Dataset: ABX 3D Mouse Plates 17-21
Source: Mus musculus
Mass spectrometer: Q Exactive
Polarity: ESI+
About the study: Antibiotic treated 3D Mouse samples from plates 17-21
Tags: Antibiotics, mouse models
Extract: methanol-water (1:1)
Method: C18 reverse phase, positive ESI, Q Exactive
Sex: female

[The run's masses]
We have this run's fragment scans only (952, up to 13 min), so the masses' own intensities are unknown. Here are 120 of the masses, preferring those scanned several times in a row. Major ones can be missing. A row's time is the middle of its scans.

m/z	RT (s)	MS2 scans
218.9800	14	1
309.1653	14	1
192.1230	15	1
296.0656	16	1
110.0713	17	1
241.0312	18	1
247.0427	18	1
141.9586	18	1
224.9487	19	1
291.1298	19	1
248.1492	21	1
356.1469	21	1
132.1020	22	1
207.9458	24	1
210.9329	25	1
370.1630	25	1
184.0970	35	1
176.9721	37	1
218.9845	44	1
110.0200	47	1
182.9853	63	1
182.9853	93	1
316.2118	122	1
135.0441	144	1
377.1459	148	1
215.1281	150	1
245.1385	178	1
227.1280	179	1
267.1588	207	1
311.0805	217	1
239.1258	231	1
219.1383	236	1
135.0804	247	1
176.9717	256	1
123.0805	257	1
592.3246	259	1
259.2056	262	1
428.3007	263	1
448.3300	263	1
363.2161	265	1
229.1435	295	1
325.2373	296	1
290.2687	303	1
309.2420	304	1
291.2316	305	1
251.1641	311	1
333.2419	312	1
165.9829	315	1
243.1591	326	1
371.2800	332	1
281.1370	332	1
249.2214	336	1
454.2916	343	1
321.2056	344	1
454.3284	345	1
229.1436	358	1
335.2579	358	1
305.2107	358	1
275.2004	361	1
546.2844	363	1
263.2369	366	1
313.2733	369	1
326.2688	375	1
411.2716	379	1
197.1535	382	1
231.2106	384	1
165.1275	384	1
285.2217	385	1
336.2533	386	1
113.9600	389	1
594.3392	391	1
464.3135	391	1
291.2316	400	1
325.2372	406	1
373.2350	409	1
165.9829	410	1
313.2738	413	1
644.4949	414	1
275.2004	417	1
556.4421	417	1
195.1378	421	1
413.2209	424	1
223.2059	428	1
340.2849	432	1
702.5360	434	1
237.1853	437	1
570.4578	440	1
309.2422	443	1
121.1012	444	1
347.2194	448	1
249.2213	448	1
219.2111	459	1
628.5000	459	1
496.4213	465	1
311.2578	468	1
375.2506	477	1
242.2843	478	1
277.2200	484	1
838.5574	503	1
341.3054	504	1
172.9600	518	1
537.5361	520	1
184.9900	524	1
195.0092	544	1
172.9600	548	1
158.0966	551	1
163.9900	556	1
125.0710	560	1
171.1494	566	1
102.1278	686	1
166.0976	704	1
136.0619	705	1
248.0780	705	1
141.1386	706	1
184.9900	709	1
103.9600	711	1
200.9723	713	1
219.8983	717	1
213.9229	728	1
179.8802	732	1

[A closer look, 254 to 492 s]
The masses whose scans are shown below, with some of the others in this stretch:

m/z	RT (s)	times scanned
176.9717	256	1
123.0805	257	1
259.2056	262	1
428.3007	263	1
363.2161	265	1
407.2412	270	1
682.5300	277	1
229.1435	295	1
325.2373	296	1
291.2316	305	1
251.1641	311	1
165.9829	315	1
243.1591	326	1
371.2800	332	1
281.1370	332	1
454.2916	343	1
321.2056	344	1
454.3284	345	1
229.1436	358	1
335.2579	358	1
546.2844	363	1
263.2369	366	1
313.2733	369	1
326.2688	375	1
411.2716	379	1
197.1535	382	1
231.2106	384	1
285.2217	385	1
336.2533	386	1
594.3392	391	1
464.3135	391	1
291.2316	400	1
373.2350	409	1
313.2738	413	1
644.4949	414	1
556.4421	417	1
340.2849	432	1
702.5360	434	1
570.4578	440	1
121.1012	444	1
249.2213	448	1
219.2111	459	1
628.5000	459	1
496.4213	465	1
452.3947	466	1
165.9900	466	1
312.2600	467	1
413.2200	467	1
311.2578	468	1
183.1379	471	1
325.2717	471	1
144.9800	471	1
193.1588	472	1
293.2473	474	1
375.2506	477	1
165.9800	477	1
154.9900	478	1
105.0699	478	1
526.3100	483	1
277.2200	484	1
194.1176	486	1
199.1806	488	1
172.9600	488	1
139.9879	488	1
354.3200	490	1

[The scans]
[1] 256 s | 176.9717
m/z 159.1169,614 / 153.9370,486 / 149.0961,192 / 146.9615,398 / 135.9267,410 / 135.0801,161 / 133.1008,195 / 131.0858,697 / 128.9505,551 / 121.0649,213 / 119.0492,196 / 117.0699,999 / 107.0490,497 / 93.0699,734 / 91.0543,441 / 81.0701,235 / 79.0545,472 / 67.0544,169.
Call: Neutral losses: CH2O to 146.9615. Formula: undetermined. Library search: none.

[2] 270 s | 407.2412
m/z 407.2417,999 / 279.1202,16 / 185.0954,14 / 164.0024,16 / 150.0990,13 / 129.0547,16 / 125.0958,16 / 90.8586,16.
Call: Tentative composition C21H36NaO6+. A better scan would help confirm this. Confidence 0.69.

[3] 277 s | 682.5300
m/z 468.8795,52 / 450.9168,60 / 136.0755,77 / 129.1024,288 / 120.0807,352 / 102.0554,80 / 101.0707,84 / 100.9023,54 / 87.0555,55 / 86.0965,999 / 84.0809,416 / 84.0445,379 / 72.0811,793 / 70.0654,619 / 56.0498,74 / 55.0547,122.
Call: Fragments with one fitting formula: 86.0965 C5H12N+, 84.0809 C5H10N+, 84.0445 C4H6NO+, 72.0811 C4H10N+, 70.0654 C4H8N+. Candidate ion formulas, none certain: C45H68N3O2+ 0.25. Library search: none.

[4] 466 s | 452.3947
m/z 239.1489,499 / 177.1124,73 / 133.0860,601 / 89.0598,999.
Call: Likely CCCCCCCCCCCCCCOCCOCCOCCOCCOCCO or a close isomer (C24H50O6, [M+NH4]+). Confidence 0.74. Likely class: Organooxygen compounds.

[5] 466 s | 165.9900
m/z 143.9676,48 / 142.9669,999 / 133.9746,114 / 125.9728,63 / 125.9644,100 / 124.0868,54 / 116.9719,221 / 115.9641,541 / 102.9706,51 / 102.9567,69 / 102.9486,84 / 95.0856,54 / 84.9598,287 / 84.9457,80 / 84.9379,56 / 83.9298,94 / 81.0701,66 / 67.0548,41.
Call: Likely inorganic or metal-containing ion. Confidence 0.80.

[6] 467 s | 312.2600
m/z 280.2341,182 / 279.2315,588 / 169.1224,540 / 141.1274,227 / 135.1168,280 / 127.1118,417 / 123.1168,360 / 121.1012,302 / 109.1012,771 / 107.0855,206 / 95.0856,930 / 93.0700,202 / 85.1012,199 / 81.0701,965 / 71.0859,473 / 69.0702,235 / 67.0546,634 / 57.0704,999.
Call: Fragments with one fitting formula: 109.1012 C8H13+, 95.0856 C7H11+, 81.0701 C6H9+, 67.0546 C5H7+, 57.0704 C4H9+. Formula: undetermined. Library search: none.

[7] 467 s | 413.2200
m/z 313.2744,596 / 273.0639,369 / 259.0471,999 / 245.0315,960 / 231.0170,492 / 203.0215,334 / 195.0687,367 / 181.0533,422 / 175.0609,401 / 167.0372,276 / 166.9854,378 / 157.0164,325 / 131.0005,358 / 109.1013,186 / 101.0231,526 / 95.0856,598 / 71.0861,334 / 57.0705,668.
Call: Fragments with one fitting formula: 109.1013 C8H13+, 101.0231 C4H5O3+, 95.0856 C7H11+, 71.0861 C5H11+, 57.0705 C4H9+. Formula: undetermined. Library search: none.

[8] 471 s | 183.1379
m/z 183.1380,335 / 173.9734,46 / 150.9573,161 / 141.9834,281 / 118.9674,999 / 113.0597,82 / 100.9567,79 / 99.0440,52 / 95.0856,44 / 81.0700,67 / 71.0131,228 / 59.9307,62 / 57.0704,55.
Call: Tentative composition C11H19O2+. Some main peaks are unassigned, so the spectrum may be mixed.

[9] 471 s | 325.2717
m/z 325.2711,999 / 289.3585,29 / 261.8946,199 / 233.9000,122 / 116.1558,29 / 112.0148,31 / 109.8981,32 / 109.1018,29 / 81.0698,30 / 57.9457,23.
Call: Tentative composition C18H38NaO3+. This ion alone may not settle the call.

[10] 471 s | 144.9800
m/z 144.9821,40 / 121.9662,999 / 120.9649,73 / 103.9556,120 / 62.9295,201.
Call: Likely inorganic or metal-containing ion. Confidence 0.80.

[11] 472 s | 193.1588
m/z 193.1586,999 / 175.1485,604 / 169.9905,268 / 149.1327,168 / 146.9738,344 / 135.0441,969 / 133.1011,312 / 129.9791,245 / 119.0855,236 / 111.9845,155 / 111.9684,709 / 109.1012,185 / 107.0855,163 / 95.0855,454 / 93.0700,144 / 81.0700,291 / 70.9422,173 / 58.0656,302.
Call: Neutral losses: H2O to 175.1485. Assigned product ions: 175.1485 C13H19+, 133.1011 C10H13+, 95.0855 C7H11+. C13H21O+; most likely C13H20O as [M+H]+. No structure assigned.

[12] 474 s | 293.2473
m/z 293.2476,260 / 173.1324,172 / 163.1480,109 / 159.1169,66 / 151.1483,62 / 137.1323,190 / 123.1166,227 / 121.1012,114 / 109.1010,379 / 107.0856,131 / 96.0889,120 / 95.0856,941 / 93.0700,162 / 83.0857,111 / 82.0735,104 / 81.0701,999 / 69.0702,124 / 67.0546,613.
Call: Tentatively the lipid FA 18:3 methyl ester (C19H32O2, [M+H]+). Confidence 0.58.

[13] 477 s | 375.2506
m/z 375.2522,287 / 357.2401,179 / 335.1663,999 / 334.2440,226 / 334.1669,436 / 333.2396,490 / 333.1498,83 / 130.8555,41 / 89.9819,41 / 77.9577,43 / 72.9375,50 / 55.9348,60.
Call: Neutral losses: H2O to 357.2401, C2H2O to 333.2396. Tentative composition C21H36NaO4+. This ion alone may not settle the call. Some main peaks are unassigned, so the spectrum may be mixed.

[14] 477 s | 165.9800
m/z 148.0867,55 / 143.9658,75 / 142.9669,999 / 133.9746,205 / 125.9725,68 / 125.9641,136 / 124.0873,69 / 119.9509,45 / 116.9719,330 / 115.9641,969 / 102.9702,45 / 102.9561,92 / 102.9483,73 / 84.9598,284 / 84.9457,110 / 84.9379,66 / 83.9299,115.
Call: Likely inorganic or metal-containing ion. Confidence 0.80.

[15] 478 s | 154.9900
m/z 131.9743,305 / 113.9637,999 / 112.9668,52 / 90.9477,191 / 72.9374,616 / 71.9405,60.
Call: Likely inorganic or metal-containing ion. Confidence 0.80.

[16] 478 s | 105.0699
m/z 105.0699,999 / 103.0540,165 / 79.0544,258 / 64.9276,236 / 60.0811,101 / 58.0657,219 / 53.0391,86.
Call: Fragments: 79.0544 C6H7+, 53.0391 C4H5+. Composition C8H9+; not identified further.

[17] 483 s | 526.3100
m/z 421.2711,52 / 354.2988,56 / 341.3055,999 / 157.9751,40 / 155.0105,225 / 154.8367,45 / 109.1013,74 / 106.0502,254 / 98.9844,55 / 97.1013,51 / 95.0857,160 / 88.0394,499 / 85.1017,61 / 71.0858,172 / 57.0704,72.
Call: Fragments with one fitting formula: 109.1013 C8H13+, 106.0502 C3H8NO3+, 95.0857 C7H11+, 88.0394 C3H6NO2+, 71.0858 C5H11+. Formula: undetermined. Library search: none.

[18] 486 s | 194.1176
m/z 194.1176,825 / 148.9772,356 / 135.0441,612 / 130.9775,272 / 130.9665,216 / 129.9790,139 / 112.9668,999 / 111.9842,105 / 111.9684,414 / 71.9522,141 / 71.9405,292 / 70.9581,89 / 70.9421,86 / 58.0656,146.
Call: Neutral losses: C3H9N to 135.0441. Assigned product ions: 135.0441 C8H7O2+, 58.0656 C3H8N+. Composition C11H16NO2+; not identified further. Some main peaks are unassigned, so the spectrum may be mixed.

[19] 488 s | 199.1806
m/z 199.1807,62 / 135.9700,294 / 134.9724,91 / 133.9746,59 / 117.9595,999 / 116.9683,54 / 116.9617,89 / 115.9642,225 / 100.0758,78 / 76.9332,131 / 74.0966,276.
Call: Assigned ions: 100.0758 C5H10NO+, 74.0966 C4H12N+. C11H23N2O+; most likely C11H22N2O as [M+H]+. No structure assigned. Some main peaks are unassigned, so the spectrum may be mixed.

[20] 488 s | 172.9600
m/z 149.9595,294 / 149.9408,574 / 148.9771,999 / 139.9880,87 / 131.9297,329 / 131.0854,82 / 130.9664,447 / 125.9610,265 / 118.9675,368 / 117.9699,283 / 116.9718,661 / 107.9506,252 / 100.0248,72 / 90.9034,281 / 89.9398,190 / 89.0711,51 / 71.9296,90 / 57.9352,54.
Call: Likely inorganic or metal-containing ion. Confidence 0.80.

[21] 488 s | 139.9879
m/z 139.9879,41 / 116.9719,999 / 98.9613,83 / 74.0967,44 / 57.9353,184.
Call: Likely inorganic or metal-containing ion. A better scan would help confirm this. Confidence 0.78.

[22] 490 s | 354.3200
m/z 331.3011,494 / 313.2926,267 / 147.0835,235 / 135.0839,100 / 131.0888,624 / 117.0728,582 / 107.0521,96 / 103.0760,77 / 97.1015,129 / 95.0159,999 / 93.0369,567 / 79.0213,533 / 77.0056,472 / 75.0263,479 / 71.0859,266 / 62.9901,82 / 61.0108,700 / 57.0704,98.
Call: Fragments with one fitting formula: 103.0760 C5H11O2+, 97.1015 C7H13+, 71.0859 C5H11+, 57.0704 C4H9+. Formula: undetermined. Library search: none.

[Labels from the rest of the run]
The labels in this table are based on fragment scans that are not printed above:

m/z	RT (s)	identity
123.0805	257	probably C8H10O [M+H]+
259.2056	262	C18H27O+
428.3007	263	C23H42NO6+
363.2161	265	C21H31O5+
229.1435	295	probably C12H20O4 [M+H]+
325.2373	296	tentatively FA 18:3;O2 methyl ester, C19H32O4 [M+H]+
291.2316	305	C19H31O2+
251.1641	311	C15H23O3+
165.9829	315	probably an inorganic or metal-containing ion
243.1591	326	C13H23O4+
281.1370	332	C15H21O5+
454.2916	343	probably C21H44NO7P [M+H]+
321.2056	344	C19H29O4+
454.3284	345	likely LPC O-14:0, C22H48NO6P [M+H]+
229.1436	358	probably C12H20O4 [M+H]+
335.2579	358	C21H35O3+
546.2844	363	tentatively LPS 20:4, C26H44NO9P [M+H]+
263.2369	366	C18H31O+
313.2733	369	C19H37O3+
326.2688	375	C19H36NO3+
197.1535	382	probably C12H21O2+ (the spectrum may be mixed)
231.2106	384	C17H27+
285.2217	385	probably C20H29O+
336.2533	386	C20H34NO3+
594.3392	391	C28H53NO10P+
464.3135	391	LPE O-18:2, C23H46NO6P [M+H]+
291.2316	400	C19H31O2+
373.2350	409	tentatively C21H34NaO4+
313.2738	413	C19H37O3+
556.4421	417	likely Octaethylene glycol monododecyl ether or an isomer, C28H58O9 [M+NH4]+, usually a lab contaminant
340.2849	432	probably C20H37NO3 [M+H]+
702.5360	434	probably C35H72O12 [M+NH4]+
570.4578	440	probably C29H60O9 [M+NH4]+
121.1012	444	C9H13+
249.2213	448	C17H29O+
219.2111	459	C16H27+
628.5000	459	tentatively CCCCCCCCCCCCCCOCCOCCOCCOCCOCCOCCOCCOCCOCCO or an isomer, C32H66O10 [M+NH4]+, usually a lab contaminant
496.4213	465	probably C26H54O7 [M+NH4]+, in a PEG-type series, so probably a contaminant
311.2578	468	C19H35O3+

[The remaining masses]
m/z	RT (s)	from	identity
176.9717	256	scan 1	unassigned
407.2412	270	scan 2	tentatively C21H36NaO6+
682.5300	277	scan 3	unassigned
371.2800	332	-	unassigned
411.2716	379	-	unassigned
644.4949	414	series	probably an ethoxylated polymer, in a series with steps of C2H4O
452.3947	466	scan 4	likely CCCCCCCCCCCCCCOCCOCCOCCOCCOCCO or an isomer, C24H50O6 [M+NH4]+, usually a lab contaminant
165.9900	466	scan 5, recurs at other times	probably an inorganic or metal-containing ion (perhaps background, or a peak's tail)
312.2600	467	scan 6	unassigned
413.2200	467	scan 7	unassigned
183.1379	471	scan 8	tentatively C11H19O2+ (the spectrum may be mixed)
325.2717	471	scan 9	tentatively C18H38NaO3+
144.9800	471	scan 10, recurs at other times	probably an inorganic or metal-containing ion (perhaps background, or a peak's tail)
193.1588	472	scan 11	probably C13H20O [M+H]+
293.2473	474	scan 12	tentatively FA 18:3 methyl ester, C19H32O2 [M+H]+
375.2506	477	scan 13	tentatively C21H36NaO4+ (the spectrum may be mixed)
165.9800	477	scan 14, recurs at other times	probably an inorganic or metal-containing ion (perhaps background, or a peak's tail)
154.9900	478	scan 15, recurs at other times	probably an inorganic or metal-containing ion (perhaps background, or a peak's tail)
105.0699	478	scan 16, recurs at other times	probably C8H9+ (perhaps background, or a peak's tail)
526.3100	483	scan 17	unassigned
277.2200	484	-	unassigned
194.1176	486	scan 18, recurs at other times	probably C11H16NO2+ (the spectrum may be mixed) (perhaps background, or a peak's tail)
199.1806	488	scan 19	probably C11H22N2O [M+H]+ (the spectrum may be mixed)
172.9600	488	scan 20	probably an inorganic or metal-containing ion
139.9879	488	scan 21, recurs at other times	probably an inorganic or metal-containing ion (perhaps background, or a peak's tail)
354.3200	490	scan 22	unassigned